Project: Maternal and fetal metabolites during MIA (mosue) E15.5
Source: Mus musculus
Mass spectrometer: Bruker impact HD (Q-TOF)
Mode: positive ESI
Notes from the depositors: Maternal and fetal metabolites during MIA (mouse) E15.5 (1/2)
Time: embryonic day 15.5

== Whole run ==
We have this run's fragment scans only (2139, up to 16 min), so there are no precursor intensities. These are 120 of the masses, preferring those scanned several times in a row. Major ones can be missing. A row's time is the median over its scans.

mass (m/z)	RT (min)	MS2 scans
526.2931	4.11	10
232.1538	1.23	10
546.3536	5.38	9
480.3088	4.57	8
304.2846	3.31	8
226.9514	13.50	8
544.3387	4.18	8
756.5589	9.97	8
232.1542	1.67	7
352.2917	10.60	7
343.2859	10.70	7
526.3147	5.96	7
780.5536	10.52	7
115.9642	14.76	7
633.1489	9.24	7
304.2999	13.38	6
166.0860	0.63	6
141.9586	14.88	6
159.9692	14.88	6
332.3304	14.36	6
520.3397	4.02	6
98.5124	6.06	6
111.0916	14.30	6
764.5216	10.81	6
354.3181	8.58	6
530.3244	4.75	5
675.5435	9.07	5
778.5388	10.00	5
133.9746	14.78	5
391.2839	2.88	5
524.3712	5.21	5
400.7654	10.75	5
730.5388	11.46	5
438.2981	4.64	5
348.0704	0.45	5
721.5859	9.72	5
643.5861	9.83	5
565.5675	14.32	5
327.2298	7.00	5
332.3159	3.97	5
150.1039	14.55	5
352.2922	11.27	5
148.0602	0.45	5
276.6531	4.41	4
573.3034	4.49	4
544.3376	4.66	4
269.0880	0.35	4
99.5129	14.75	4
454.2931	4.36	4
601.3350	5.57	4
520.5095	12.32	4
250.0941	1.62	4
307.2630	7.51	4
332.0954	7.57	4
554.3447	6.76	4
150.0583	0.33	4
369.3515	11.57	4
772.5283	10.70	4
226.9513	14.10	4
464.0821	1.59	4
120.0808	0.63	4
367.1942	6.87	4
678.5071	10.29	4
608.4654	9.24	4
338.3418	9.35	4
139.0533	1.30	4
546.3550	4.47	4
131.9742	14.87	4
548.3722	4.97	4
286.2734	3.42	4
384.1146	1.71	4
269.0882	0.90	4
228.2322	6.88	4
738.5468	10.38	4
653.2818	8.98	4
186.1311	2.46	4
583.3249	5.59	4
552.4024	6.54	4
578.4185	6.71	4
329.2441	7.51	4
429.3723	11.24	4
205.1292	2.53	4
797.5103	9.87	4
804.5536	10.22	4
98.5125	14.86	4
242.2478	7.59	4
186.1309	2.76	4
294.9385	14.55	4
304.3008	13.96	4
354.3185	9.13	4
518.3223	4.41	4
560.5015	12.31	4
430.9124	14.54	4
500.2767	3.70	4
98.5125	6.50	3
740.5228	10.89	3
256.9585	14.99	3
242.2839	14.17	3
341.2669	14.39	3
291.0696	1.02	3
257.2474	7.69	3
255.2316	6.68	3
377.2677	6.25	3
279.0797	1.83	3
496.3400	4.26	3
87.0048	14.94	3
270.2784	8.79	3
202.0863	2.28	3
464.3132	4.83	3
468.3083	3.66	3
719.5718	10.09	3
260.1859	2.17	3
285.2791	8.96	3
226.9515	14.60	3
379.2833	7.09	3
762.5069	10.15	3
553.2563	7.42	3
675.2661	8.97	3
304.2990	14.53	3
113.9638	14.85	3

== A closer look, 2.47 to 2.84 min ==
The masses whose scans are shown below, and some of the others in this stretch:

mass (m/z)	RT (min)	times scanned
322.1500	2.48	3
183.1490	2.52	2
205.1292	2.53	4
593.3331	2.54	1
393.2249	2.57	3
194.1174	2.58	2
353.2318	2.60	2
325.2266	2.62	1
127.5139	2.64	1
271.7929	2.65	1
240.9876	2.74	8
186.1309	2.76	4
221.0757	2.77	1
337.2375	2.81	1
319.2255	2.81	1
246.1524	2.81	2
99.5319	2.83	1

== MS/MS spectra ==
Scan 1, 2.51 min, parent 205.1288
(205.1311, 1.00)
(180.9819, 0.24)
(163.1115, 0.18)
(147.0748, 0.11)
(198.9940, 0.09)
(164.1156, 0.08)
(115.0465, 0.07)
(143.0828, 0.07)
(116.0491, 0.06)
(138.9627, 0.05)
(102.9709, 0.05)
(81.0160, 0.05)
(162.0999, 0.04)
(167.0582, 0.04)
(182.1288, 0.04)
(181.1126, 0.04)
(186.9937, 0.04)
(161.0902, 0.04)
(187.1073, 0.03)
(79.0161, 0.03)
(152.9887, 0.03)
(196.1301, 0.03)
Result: By mass alone: 147.0748 C5H11N2O3+.

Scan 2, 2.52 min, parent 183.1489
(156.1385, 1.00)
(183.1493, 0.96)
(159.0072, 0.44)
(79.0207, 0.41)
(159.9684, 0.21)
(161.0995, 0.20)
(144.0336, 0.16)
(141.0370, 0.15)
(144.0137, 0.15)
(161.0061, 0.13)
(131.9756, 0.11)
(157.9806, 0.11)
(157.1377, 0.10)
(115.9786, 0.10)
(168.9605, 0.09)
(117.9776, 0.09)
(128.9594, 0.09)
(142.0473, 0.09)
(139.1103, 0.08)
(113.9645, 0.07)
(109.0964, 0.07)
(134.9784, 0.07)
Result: The ion is C10H19N2O+. A better scan would help confirm this. Much of the strong signal is not assigned to this ion.

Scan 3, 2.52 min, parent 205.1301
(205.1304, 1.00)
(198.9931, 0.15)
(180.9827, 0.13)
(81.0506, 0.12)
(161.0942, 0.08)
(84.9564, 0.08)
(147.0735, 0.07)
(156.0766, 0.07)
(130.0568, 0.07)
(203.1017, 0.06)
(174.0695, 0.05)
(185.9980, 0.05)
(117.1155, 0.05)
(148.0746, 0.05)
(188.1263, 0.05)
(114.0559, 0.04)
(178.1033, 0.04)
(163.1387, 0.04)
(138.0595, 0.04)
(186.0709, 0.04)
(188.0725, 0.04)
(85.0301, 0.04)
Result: Ion formula probably C10H18N2NaO+. Another ion of the same compound would help confirm this.

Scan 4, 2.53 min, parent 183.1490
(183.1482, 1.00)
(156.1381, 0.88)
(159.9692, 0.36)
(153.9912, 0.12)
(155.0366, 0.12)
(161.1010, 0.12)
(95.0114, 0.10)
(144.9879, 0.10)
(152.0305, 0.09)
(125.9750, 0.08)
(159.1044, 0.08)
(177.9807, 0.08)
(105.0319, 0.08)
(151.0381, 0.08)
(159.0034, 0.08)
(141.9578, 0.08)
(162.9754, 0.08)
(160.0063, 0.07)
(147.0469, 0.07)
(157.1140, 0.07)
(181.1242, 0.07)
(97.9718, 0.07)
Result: Ion formula probably C10H19N2O+.

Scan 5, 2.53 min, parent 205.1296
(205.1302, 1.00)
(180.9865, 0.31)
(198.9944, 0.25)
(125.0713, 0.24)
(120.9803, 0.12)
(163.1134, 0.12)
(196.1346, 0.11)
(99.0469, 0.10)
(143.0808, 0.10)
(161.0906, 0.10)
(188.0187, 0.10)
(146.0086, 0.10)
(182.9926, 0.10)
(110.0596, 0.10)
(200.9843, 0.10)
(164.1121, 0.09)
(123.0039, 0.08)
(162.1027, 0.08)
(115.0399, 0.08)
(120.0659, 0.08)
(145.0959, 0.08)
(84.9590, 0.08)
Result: Ion formula probably C10H18N2NaO+. Another ion of the same compound would help confirm this. Much of the strong signal is not assigned to this ion.

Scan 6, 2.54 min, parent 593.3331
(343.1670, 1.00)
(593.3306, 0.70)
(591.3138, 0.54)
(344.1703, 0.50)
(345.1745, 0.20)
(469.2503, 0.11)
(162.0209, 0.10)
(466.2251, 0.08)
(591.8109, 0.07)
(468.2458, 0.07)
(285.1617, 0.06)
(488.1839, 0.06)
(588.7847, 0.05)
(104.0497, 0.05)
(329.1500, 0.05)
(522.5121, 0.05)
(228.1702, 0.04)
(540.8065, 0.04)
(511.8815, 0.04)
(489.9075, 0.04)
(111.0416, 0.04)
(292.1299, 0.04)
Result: [M+H]+ of C33H44N4O6; best candidate, uncertain: Urobilinogen, CCC1=C(C)C(Cc2[nH]c(Cc3[nH]c(CC4NC(=O)C(C)=C4CC)c(C)c3CCC(=O)O)c(CCC(=O)O)c2C)NC1=O.
Chance of each structure for C33H44N4O6 [M+H]+:
  Urobilinogen, CCC1=C(C)C(Cc2[nH]c(Cc3[nH]c(CC4NC(=O)C(C)=C4CC)c(C)c3CCC(=O)O)c(CCC(=O)O)c2C)NC1=O: 0.57
  other: 0.43
Fragment ions:
  593.3306: C33H45N4O6+ (precursor)
  468.2458: C26H34N3O5+
  343.1670: C24H23O2+
  285.1617: C22H21+
  228.1702: C11H22N3O2+
  104.0497: C7H6N+

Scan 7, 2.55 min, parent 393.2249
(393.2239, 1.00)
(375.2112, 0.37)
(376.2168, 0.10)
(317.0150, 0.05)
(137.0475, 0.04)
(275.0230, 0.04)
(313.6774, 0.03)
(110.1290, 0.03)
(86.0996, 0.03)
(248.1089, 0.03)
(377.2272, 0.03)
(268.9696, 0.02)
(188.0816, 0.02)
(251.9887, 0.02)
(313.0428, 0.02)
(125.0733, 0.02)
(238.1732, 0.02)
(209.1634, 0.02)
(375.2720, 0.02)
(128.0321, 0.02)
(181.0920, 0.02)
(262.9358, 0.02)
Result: Ion C20H34NaO6+, likely [M+Na]+ of C20H34O6; structure open.
Chance of each structure for C20H34O6 [M+Na]+:
  6-keto-PGF1a, CCCCCC(O)C=CC1C(O)CC(O)C1CC(=O)CCCCC(=O)O: 0.35
  CCCCCC=CCC(O)C=CC(O)C1CC(O)C(CCCC(=O)O)O1: 0.04
  other: 0.61
Fragment ions:
  393.2239: C20H34NaO6+ (precursor)
  375.2112: C20H32NaO5+ (H2O lost)

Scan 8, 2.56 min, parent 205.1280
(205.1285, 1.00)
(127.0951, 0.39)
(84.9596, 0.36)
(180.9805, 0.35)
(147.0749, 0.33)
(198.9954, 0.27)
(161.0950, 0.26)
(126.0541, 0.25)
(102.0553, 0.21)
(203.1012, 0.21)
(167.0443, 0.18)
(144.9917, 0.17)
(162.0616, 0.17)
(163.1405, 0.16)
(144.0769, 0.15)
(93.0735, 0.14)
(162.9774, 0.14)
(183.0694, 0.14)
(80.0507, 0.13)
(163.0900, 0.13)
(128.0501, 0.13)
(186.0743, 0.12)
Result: By mass alone: 147.0749 C5H11N2O3+, 102.0553 C4H8NO2+.

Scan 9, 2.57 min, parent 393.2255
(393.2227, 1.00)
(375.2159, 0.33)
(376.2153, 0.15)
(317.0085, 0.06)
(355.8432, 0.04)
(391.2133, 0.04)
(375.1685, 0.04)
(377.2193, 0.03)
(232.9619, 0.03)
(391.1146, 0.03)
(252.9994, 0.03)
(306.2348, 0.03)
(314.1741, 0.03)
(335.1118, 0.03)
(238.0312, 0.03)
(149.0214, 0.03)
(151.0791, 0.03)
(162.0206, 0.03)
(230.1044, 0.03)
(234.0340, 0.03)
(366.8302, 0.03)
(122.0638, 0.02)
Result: Ion formula probably C20H34NaO6+. A better scan would help confirm this.

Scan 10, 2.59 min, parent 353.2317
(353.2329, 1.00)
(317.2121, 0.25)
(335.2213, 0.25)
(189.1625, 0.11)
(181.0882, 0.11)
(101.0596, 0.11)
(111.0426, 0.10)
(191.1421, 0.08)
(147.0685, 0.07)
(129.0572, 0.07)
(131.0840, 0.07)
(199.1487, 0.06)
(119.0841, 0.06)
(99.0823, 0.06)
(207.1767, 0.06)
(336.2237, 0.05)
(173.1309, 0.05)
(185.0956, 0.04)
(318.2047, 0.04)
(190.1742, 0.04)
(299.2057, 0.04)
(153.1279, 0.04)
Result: Ion C20H33O5+, likely [M+H]+ of C20H32O5; structure open.

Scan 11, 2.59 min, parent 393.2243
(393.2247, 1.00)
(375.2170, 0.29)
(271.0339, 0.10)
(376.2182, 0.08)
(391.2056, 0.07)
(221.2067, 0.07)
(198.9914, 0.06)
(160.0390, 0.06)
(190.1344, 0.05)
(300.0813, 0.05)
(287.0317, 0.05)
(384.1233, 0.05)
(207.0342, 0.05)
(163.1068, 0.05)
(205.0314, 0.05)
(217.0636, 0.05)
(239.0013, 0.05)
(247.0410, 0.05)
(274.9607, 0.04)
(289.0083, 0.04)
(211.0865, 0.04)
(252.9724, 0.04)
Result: Ion formula probably C20H34NaO6+.

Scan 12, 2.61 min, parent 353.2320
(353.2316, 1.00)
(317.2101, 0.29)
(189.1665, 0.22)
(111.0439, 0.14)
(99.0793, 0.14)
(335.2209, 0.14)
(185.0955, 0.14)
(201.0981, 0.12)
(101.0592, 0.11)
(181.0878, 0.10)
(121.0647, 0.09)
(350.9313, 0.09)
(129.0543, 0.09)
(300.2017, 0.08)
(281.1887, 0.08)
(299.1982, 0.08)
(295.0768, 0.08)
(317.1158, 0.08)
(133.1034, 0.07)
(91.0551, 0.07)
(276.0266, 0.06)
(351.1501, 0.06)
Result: Ion C20H33O5+, likely [M+H]+ of C20H32O5; structure open.

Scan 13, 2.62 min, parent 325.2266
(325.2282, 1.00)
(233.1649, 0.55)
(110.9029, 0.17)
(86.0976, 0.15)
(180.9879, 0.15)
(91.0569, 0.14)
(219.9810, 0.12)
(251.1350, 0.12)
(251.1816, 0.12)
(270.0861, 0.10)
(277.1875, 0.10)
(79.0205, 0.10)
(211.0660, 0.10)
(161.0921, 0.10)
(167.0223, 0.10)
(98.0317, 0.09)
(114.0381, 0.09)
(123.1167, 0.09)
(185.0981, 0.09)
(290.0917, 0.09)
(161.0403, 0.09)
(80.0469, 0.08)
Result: The ion is C21H29N2O+.

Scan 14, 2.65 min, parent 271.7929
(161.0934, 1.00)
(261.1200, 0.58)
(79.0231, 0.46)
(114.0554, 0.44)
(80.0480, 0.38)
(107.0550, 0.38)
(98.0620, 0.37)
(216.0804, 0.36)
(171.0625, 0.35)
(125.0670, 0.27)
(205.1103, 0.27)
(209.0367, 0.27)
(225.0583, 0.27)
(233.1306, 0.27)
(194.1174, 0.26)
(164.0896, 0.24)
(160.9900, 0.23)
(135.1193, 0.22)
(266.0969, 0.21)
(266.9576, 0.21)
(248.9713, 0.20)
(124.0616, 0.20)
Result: Unknown.

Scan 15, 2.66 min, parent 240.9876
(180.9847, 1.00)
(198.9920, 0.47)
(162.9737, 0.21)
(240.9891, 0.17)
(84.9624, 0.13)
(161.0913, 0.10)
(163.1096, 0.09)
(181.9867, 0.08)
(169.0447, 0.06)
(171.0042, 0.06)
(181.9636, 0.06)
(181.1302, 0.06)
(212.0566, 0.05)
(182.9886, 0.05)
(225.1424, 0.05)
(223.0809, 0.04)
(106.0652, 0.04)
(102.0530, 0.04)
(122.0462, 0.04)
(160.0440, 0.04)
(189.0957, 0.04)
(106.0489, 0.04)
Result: Reads as inorganic or metal-containing ion.

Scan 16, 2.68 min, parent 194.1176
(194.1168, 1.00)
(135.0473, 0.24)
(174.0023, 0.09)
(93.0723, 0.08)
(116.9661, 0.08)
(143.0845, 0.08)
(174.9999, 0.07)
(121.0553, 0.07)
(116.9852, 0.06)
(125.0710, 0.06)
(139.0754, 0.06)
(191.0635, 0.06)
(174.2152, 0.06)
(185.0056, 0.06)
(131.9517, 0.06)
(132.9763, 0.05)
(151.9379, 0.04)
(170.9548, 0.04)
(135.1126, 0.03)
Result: Ion formula probably C11H16NO2+. A better scan would help confirm this.

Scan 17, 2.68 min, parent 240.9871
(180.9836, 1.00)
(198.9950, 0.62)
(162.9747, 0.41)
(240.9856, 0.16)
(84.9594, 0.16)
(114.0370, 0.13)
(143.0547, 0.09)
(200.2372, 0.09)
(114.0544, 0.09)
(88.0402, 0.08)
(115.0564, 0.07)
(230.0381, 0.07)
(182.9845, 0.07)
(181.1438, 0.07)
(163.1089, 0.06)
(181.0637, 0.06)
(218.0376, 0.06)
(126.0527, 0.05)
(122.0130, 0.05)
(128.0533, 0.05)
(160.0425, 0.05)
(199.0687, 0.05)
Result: Reads as inorganic or metal-containing ion.

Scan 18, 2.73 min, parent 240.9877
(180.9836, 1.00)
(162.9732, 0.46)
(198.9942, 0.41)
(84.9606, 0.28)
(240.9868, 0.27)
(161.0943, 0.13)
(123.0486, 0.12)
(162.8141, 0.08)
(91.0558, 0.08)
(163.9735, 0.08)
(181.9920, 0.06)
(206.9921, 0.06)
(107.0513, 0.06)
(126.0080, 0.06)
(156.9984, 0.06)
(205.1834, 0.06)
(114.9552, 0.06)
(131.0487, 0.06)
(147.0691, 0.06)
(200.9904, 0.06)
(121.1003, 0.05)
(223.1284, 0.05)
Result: Reads as inorganic or metal-containing ion.

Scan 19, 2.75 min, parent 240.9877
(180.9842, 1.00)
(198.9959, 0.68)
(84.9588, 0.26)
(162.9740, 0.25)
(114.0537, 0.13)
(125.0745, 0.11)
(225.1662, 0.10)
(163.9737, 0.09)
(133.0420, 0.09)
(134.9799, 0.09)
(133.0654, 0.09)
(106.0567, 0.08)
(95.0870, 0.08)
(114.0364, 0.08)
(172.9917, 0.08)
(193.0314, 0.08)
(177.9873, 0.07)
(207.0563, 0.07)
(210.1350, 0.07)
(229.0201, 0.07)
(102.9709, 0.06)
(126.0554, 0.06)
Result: Reads as inorganic or metal-containing ion. A better scan would help confirm this.

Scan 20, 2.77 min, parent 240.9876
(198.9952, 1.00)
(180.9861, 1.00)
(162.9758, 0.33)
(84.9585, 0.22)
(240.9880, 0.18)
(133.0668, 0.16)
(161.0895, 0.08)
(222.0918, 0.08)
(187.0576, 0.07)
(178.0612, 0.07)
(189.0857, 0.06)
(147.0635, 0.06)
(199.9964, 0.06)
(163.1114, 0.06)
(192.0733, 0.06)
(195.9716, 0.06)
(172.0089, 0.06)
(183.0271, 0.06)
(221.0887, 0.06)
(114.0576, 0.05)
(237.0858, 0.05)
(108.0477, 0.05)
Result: Reads as inorganic or metal-containing ion.

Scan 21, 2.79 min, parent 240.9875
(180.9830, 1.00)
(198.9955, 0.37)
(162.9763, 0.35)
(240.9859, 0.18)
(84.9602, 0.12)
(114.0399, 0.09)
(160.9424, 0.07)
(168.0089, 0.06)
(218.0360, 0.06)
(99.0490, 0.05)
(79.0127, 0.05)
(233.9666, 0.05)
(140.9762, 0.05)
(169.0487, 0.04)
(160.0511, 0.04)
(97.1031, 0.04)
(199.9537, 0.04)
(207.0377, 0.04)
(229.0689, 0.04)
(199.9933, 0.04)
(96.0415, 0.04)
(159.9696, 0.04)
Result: Reads as inorganic or metal-containing ion.

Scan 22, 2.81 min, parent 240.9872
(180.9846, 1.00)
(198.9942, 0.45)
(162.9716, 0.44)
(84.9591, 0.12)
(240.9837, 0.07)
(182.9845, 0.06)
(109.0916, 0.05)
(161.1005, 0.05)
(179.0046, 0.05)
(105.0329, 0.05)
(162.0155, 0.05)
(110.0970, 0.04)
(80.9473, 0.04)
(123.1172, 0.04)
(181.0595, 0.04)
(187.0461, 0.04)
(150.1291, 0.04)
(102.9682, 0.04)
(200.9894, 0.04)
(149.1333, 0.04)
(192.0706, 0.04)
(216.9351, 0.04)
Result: Reads as inorganic or metal-containing ion.

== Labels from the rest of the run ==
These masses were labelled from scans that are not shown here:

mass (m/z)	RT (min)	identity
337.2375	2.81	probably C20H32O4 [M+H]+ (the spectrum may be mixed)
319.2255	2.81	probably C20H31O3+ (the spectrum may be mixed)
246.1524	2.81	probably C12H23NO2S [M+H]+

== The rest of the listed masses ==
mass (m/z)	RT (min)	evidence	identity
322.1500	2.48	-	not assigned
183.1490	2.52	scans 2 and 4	probably C10H19N2O+ (the spectrum may be mixed)
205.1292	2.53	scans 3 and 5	tentatively C10H18N2NaO+
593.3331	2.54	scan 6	tentatively Urobilinogen, C33H44N4O6 [M+H]+
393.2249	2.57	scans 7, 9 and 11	probably C20H34O6 [M+Na]+
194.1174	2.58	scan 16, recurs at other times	tentatively C11H16NO2+ (perhaps background, or a peak's tail)
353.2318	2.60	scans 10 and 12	probably C20H32O5 [M+H]+
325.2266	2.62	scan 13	probably C21H29N2O+
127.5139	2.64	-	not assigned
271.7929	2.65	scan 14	not assigned
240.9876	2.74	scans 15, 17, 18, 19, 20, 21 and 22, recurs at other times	probably an inorganic or metal-containing ion (perhaps background, or a peak's tail)
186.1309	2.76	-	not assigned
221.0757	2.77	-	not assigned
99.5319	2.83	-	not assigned